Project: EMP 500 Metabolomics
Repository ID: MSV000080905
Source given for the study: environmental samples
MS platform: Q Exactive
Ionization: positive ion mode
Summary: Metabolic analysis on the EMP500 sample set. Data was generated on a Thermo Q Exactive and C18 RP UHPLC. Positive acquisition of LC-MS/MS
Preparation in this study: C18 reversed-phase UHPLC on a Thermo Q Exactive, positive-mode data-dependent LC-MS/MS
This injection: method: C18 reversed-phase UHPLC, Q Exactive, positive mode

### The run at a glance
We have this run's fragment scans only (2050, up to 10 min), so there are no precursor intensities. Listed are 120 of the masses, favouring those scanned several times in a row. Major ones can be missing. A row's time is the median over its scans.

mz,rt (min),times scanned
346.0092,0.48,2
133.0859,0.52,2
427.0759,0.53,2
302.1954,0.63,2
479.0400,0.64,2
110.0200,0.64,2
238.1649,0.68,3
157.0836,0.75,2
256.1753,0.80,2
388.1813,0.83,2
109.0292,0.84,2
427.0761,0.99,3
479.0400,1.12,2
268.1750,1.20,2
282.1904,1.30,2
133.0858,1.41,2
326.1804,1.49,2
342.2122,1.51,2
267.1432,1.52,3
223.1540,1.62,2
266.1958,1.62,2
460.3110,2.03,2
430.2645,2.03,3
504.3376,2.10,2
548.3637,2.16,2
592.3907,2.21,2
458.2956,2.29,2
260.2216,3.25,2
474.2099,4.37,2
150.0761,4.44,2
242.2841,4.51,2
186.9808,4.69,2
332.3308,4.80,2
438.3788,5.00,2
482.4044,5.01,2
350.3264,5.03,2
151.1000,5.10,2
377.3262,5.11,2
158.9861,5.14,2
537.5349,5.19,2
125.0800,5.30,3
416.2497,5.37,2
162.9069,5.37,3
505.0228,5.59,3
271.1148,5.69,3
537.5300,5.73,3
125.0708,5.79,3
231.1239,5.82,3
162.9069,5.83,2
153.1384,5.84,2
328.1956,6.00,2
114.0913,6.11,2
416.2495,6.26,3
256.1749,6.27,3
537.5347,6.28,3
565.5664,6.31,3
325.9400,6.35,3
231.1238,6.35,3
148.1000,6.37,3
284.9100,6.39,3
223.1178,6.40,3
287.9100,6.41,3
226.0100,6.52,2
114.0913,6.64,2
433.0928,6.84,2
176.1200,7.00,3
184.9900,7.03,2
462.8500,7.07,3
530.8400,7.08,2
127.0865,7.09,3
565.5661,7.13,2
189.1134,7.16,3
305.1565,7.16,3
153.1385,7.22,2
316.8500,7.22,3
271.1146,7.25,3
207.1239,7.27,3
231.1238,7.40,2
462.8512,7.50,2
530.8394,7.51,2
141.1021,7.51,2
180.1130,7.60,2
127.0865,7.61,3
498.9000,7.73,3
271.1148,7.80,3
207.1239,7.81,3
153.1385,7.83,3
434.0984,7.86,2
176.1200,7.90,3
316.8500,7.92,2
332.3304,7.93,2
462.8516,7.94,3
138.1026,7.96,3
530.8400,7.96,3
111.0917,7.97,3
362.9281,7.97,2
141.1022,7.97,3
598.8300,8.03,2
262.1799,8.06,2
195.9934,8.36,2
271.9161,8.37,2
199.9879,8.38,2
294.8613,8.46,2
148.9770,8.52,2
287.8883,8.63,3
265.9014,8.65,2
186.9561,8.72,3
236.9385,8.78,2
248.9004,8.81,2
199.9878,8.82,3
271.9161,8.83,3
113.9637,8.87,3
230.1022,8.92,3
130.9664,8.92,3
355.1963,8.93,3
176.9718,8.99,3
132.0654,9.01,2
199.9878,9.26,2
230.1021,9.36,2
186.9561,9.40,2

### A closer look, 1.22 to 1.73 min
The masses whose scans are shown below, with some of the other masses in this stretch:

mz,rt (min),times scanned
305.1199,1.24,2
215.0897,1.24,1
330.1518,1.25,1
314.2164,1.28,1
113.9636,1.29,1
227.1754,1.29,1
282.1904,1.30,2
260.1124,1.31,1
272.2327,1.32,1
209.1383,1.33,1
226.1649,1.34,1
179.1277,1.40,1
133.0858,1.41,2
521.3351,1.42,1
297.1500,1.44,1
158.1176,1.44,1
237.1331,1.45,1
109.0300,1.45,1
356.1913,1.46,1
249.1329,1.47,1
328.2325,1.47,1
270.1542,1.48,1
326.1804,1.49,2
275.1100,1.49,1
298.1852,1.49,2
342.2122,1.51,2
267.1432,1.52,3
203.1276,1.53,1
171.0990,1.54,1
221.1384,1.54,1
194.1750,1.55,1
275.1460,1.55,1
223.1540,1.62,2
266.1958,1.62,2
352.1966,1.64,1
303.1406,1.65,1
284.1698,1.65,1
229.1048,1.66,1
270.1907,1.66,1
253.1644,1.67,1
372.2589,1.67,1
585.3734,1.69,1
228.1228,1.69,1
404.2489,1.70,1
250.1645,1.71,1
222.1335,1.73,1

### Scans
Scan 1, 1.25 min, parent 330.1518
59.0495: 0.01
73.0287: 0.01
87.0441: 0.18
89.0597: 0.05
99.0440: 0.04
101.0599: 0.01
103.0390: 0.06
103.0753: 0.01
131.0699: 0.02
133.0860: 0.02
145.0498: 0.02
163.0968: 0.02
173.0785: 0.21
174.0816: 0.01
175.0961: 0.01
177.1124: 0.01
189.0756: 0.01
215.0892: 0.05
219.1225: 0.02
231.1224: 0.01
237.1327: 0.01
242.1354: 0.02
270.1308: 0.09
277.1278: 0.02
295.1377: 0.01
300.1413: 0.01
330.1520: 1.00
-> Tentative composition C13H25NNaO7+. This ion alone may not settle the call. Confidence 0.71.
Peaks:
- 330.1520 = C13H25NNaO7+ precursor
- 277.1278 = C12H21O7+ (CH4NNa lost)
- 270.1308 = C11H21NNaO5+ (C2H4O2 lost)
- 242.1354 = C10H21NNaO4+ (C3H4O3 lost)
- 237.1327 = C10H21O6+ (C3H4NNaO lost)
- 231.1224 = C11H19O5+ (C2H6NNaO2 lost)
- 219.1225 = C10H19O5+
- 215.0892 = C8H16NaO5+
- 177.1124 = C8H17O4+
- 173.0785 = C6H14NaO4+
- 163.0968 = C7H15O4+
- 145.0498 = C6H9O4+
- 131.0699 = C6H11O3+
- 103.0390 = C4H7O3+
- 99.0440 = C5H7O2+
- 89.0597 = C4H9O2+
- 87.0441 = C4H7O2+
- 73.0287 = C3H5O2+
- 59.0495 = C3H7O+

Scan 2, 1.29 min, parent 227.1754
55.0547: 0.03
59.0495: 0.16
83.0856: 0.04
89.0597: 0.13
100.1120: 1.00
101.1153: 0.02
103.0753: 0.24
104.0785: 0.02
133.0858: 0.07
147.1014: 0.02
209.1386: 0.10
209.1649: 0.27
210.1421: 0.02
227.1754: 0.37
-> The ion is C12H23N2O2+. Confidence 0.99.
Peaks:
- 227.1754 = C12H23N2O2+ precursor
- 209.1649 = C12H21N2O+ (H2O lost)
- 103.0753 = C5H11O2+
- 100.1120 = C6H14N+
- 83.0856 = C6H11+
- 59.0495 = C3H7O+

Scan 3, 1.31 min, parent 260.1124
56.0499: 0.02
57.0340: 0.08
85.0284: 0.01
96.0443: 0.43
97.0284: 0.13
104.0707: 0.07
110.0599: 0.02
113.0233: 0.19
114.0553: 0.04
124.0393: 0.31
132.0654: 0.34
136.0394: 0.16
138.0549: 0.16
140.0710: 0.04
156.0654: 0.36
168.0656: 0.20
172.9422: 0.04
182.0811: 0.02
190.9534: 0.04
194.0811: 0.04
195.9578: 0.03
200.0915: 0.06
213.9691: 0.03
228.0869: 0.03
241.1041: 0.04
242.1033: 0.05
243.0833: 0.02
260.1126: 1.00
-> The ion is C11H18NO6+. Confidence 0.95.
Peaks:
- 260.1126 = C11H18NO6+ precursor
- 242.1033 = C11H16NO5+ (H2O lost)
- 228.0869 = C10H14NO5+ (CH4O lost)
- 200.0915 = C9H14NO4+ (C2H4O2 lost)
- 194.0811 = C10H12NO3+
- 182.0811 = C9H12NO3+ (C2H6O3 lost)
- 168.0656 = C8H10NO3+ (C3H8O3 lost)
- 156.0654 = C7H10NO3+
- 140.0710 = C7H10NO2+
- 138.0549 = C7H8NO2+
- 136.0394 = C7H6NO2+
- 132.0654 = C5H10NO3+
- 124.0393 = C6H6NO2+
- 114.0553 = C5H8NO2+
- 113.0233 = C5H5O3+
- 110.0599 = C6H8NO+
- 104.0707 = C4H10NO2+
- 97.0284 = C5H5O2+
- 96.0443 = C5H6NO+
- 57.0340 = C3H5O+
- 56.0499 = C3H6N+

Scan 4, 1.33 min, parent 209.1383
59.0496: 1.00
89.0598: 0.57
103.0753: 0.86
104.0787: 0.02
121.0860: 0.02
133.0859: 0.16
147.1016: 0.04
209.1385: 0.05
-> The ion is C9H21O5+. Confidence 1.00.
Peaks:
- 209.1385 = C9H21O5+ precursor
- 103.0753 = C5H11O2+
- 89.0598 = C4H9O2+
- 59.0496 = C3H7O+

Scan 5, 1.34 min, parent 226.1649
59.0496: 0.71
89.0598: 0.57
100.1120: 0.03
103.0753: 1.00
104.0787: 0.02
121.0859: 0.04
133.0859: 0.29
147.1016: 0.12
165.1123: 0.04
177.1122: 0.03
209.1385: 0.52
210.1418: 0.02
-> Tentatively COCCOCCOCCOCCO (C9H20O5, [M+NH4]+). Confidence 0.69.
Peaks:
- 209.1385 = C9H21O5+ (NH3 lost)
- 147.1016 = C7H15O3+
- 103.0753 = C5H11O2+
- 89.0598 = C4H9O2+
- 59.0496 = C3H7O+
Chance of each structure for C9H20O5 [M+NH4]+:
- COCCOCCOCCOCCO 69%
- something else 31%

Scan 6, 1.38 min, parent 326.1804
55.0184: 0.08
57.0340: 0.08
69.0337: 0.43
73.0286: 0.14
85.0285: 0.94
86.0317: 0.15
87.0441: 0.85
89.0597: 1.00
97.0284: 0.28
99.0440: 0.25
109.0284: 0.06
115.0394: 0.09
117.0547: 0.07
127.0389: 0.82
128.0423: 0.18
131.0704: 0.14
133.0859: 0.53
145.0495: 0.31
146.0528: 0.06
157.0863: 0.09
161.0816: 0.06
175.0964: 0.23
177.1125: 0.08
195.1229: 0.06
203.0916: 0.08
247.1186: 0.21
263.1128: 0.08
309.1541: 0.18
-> C13H28NO8+; most likely C13H24O8 as [M+NH4]+. No structure assigned. Confidence 0.94.
Peaks:
- 309.1541 = C13H25O8+ (NH3 lost)
- 263.1128 = C11H19O7+
- 247.1186 = C11H19O6+
- 195.1229 = C8H19O5+
- 177.1125 = C8H17O4+
- 175.0964 = C8H15O4+
- 161.0816 = C7H13O4+
- 157.0863 = C8H13O3+
- 145.0495 = C6H9O4+
- 131.0704 = C6H11O3+
- 127.0389 = C6H7O3+
- 117.0547 = C5H9O3+
- 115.0394 = C5H7O3+
- 109.0284 = C6H5O2+
- 99.0440 = C5H7O2+
- 97.0284 = C5H5O2+
- 89.0597 = C4H9O2+
- 87.0441 = C4H7O2+
- 85.0285 = C4H5O2+
- 73.0286 = C3H5O2+
- 69.0337 = C4H5O+
- 57.0340 = C3H5O+
- 55.0184 = C3H3O+

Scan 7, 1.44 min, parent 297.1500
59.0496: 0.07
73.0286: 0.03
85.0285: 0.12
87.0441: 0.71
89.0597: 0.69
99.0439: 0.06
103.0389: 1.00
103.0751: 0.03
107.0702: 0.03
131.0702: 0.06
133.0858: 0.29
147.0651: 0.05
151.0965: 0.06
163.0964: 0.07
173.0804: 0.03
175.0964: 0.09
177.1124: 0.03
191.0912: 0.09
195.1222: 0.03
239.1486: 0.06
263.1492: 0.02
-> Likely magnesium adduct ion: MgC10H24N3O4Na+. Confidence 0.57.

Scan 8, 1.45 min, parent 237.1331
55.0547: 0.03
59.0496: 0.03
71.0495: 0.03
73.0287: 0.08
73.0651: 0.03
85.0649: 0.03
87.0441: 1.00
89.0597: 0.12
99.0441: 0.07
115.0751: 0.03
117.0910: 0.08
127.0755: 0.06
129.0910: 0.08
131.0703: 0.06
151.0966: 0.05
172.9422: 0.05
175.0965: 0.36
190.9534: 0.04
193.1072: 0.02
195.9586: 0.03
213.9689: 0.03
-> C10H21O6+; most likely C10H20O6 as [M+H]+. No structure assigned. Confidence 0.98.
Peaks:
- 175.0965 = C8H15O4+ (C2H6O2 lost)
- 151.0966 = C6H15O4+ (C4H6O2 lost)
- 131.0703 = C6H11O3+
- 129.0910 = C7H13O2+
- 127.0755 = C7H11O2+
- 117.0910 = C6H13O2+
- 99.0441 = C5H7O2+
- 89.0597 = C4H9O2+
- 87.0441 = C4H7O2+
- 73.0287 = C3H5O2+
Chance of each structure for C10H20O6 [M+H]+:
- OCCOC=COCCOCCOCCO 8%
- 1,4,7,10,13-pentaoxacyclopentadecan-2-ol, OC1COCCOCCOCCOCCO1 4%
- something else 88%

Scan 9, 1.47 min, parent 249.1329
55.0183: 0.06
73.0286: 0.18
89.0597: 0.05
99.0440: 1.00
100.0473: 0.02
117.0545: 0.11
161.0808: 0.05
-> The ion is C11H21O6+. Confidence 0.99.
Peaks:
- 161.0808 = C7H13O4+ (C4H8O2 lost)
- 117.0545 = C5H9O3+
- 99.0440 = C5H7O2+
- 89.0597 = C4H9O2+
- 73.0286 = C3H5O2+
- 55.0183 = C3H3O+
Chance of each structure for C11H20O6 [M+H]+:
- 2-[2-[2-(2-hydroxyethoxy)ethoxy]ethoxy]ethyl prop-2-enoate, C=CC(=O)OCCOCCOCCOCCO 23%
- O=C1CCOCCOCCOCCOCCO1 (in silico) 4%
- something else 73%

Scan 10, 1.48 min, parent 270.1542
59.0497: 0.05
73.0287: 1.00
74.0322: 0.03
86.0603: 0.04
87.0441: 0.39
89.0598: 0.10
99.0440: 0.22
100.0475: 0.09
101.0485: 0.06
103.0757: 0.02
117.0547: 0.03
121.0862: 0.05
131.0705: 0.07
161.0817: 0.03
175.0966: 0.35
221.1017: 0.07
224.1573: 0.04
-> Ranked ion formulas (unconfirmed): C10H24NO7+, score 0.70. If right, neutral C10H20O7, [M+NH4]+. Assuming C10H24NO7+: assigned product ions: 221.1017 C9H17O6+, 175.0966 C8H15O4+, 131.0705 C6H11O3+, 121.0862 C5H13O3+, 99.0440 C5H7O2+, 89.0598 C4H9O2+, 87.0441 C4H7O2+, 73.0287 C3H5O2+, 59.0497 C3H7O+.

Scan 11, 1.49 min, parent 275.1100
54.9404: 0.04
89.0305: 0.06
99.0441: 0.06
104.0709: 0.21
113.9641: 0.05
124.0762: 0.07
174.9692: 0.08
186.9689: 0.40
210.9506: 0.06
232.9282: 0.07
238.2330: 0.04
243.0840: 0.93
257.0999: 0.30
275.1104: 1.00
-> Mass differences fit H2O to 257.0999, CH4O to 243.0840. Low-mass fragments fit 124.0762 C7H10NO+, 104.0709 C4H10NO2+, 99.0441 C5H7O2+.

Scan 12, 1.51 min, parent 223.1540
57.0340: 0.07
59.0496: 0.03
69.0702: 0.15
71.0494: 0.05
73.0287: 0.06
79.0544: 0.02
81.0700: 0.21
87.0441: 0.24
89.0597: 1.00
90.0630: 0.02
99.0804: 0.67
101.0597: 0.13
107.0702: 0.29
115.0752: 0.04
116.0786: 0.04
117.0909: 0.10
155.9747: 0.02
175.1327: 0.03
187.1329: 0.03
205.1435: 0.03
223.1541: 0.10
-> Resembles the [M+H]+ spectrum of 2,2'-(Oxydimethanediyl)bis(2-ethylpropane-1,3-diol) (CCC(CO)(CO)COCC(CC)(CO)CO, m/z 251.1853); the precursor differs by -C2H4. So [M+H]+ of C10H22O5. The formula is firmer than the structure.
Peaks:
- 223.1541 = C10H23O5+ precursor
- 205.1435 = C10H21O4+ (H2O lost)
- 175.1327 = C9H19O3+ (CH4O2 lost)
- 117.0909 = C6H13O2+
- 115.0752 = C6H11O2+
- 107.0702 = C4H11O3+
- 101.0597 = C5H9O2+
- 99.0804 = C6H11O+
- 89.0597 = C4H9O2+
- 87.0441 = C4H7O2+
- 81.0700 = C6H9+
- 79.0544 = C6H7+
- 71.0494 = C4H7O+
- 69.0702 = C5H9+
- 59.0496 = C3H7O+
- 57.0340 = C3H5O+

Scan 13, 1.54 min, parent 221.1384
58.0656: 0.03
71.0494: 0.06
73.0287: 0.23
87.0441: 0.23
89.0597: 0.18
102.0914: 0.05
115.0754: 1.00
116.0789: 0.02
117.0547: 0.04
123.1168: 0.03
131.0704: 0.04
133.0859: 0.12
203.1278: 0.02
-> C10H21O5+; most likely C10H20O5 as [M+H]+. No structure assigned. Confidence 0.89.
Peaks:
- 131.0704 = C6H11O3+ (C4H10O2 lost)
- 115.0754 = C6H11O2+
- 89.0597 = C4H9O2+
- 87.0441 = C4H7O2+
- 73.0287 = C3H5O2+
- 71.0494 = C4H7O+
Chance of each structure for C10H20O5 [M+H]+:
- 4-[2-[2-(2-hydroxyethoxy)ethoxy]ethoxy]butan-2-one, CC(=O)CCOCCOCCOCCO 46%
- 2-[2-[2-(2-ethenoxyethoxy)ethoxy]ethoxy]ethanol, C=COCCOCCOCCOCCO 9%
- something else 45%

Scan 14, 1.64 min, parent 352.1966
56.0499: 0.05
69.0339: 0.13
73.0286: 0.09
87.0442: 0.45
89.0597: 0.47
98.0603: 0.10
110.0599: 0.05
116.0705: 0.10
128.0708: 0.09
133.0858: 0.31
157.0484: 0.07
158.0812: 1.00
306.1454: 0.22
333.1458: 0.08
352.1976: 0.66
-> C15H30NO8+; most likely C15H29NO8 as [M+H]+. No structure assigned. Confidence 0.74.
Peaks:
- 352.1976 = C15H30NO8+ precursor
- 158.0812 = C7H12NO3+
- 128.0708 = C6H10NO2+
- 116.0705 = C5H10NO2+
- 110.0599 = C6H8NO+
- 98.0603 = C5H8NO+
- 89.0597 = C4H9O2+
- 87.0442 = C4H7O2+
- 73.0286 = C3H5O2+
- 69.0339 = C4H5O+
- 56.0499 = C3H6N+

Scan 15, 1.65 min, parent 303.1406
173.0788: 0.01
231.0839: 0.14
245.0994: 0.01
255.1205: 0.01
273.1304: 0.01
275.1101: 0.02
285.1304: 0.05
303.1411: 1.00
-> C12H24NaO7+; most likely C12H24O7 as [M+Na]+. No structure assigned. This ion alone may not settle the call. Confidence 0.90.
Peaks:
- 303.1411 = C12H24NaO7+ precursor
- 285.1304 = C12H22NaO6+ (H2O lost)
- 275.1101 = C10H20NaO7+ (C2H4 lost)
- 273.1304 = C11H22NaO6+ (CH2O lost)
- 255.1205 = C11H20NaO5+ (CH4O2 lost)
- 245.0994 = C9H18NaO6+ (C3H6O lost)
- 231.0839 = C8H16NaO6+ (C4H8O lost)
- 173.0788 = C6H14NaO4+

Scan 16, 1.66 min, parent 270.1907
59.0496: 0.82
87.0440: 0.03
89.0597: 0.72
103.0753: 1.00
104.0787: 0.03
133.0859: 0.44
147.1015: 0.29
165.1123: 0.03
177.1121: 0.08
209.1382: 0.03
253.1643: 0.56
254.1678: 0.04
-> C11H24O6, seen as [M+NH4]+; assigned to 2,5,8,11,14-Pentaoxahexadecan-16-ol, COCCOCCOCCOCCOCCO. Confidence 0.93.
Peaks:
- 253.1643 = C11H25O6+ (NH3 lost)
- 177.1121 = C8H17O4+
- 147.1015 = C7H15O3+
- 103.0753 = C5H11O2+
- 89.0597 = C4H9O2+
- 59.0496 = C3H7O+
Chance of each structure for C11H24O6 [M+NH4]+:
- 2,5,8,11,14-Pentaoxahexadecan-16-ol, COCCOCCOCCOCCOCCO 93%
- something else 7%

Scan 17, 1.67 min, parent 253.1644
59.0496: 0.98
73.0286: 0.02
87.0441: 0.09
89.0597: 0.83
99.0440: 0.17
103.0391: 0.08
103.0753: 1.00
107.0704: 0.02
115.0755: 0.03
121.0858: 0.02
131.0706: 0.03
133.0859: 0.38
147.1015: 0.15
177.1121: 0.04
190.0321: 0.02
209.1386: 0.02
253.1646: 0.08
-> Elutes with scan 16, and together they fit one molecule, C11H24O6, as [M+NH4]+ there and [M+H]+ here. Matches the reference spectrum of 2,5,8,11,14-Pentaoxahexadecan-16-ol. Formula C11H24O6, ion [M+H]+, structure COCCOCCOCCOCCOCCO.
Peaks:
- 253.1646 = C11H25O6+ precursor
- 177.1121 = C8H17O4+ (C3H8O2 lost)
- 147.1015 = C7H15O3+
- 103.0753 = C5H11O2+
- 89.0597 = C4H9O2+
- 87.0441 = C4H7O2+
- 59.0496 = C3H7O+

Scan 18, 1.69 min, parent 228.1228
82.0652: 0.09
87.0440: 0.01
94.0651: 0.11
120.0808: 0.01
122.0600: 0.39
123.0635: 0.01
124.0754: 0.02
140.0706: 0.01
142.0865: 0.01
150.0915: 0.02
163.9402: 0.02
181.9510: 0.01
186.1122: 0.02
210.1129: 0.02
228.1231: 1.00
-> The ion is C11H18NO4+. Confidence 0.98.
Peaks:
- 228.1231 = C11H18NO4+ precursor
- 210.1129 = C11H16NO3+ (H2O lost)
- 186.1122 = C9H16NO3+ (C2H2O lost)
- 150.0915 = C9H12NO+ (C2H6O3 lost)
- 124.0754 = C7H10NO+
- 122.0600 = C7H8NO+
- 94.0651 = C6H8N+
- 82.0652 = C5H8N+

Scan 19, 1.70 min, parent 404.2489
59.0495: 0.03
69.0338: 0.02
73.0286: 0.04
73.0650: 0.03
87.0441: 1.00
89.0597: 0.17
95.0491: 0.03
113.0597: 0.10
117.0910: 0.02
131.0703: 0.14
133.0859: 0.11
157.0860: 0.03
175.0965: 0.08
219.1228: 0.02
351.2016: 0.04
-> The ion is C16H38NO10+. This ion alone may not settle the call. Confidence 0.95.
Peaks:
- 175.0965 = C8H15O4+
- 131.0703 = C6H11O3+
- 113.0597 = C6H9O2+
- 89.0597 = C4H9O2+
- 87.0441 = C4H7O2+
- 73.0286 = C3H5O2+

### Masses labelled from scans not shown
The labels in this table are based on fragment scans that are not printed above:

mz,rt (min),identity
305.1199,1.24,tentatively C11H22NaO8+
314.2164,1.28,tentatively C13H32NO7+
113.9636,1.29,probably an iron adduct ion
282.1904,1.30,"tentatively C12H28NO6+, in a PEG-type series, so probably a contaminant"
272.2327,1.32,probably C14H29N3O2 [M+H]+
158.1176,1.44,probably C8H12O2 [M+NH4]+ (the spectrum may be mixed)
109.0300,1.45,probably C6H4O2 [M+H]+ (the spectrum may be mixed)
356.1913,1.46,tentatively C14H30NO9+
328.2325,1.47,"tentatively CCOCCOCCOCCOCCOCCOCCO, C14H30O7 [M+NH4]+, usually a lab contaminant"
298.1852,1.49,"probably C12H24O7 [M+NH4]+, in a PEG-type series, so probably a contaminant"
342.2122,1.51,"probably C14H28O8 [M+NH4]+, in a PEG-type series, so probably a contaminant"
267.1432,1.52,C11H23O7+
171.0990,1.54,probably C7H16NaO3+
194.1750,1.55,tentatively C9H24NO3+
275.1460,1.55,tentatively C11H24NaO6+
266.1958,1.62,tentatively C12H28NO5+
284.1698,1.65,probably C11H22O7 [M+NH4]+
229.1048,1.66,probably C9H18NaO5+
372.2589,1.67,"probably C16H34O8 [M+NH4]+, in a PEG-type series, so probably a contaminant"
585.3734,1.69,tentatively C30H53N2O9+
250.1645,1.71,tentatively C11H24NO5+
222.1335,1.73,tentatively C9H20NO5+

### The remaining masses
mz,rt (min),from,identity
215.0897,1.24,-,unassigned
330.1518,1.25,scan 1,tentatively C13H25NNaO7+
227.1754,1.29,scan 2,C12H23N2O2+
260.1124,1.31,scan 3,C11H18NO6+
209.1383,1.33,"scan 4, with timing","probably [M+H]+ of the molecule that gives 226.1649 (tentatively COCCOCCOCCOCCO), usually a lab contaminant"
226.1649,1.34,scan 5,"tentatively COCCOCCOCCOCCO, C9H20O5 [M+NH4]+, usually a lab contaminant"
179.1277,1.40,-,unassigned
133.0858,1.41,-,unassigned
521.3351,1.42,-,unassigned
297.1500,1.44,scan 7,probably a magnesium adduct ion
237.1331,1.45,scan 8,probably C10H20O6 [M+H]+
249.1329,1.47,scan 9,C11H21O6+
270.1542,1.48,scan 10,unassigned
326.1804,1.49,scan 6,probably C13H24O8 [M+NH4]+
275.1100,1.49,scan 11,unassigned
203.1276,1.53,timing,probably [M+H-H2O]+ of the molecule that gives 221.1384 (C10H20O5)
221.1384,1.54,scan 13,probably C10H20O5 [M+H]+
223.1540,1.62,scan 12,probably C10H22O5 [M+H]+
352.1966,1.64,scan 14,probably C15H29NO8 [M+H]+
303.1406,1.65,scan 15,probably C12H24O7 [M+Na]+
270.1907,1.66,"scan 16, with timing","probably [M+NH4]+ of the molecule that gives 253.1644 (putatively 2,5,8,11,14-Pentaoxahexadecan-16-ol), usually a lab contaminant"
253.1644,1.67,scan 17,"putatively 2,5,8,11,14-Pentaoxahexadecan-16-ol, C11H24O6 [M+H]+, usually a lab contaminant"
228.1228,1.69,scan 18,C11H18NO4+
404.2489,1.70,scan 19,probably C16H38NO10+

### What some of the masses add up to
- At 1.34 min, 2 masses probably come from one molecule, tentatively COCCOCCOCCOCCO (C9H20O5), usually a lab contaminant: 226.1649 [M+NH4]+ and 209.1383 [M+H]+.
- At 1.54 min, 2 masses probably come from one molecule, C10H20O5: 221.1384 [M+H]+ and 203.1276 [M+H-H2O]+.
- At 1.67 min, 2 masses probably come from one molecule, putatively 2,5,8,11,14-Pentaoxahexadecan-16-ol (C11H24O6), usually a lab contaminant: 253.1644 [M+H]+ and 270.1907 [M+NH4]+.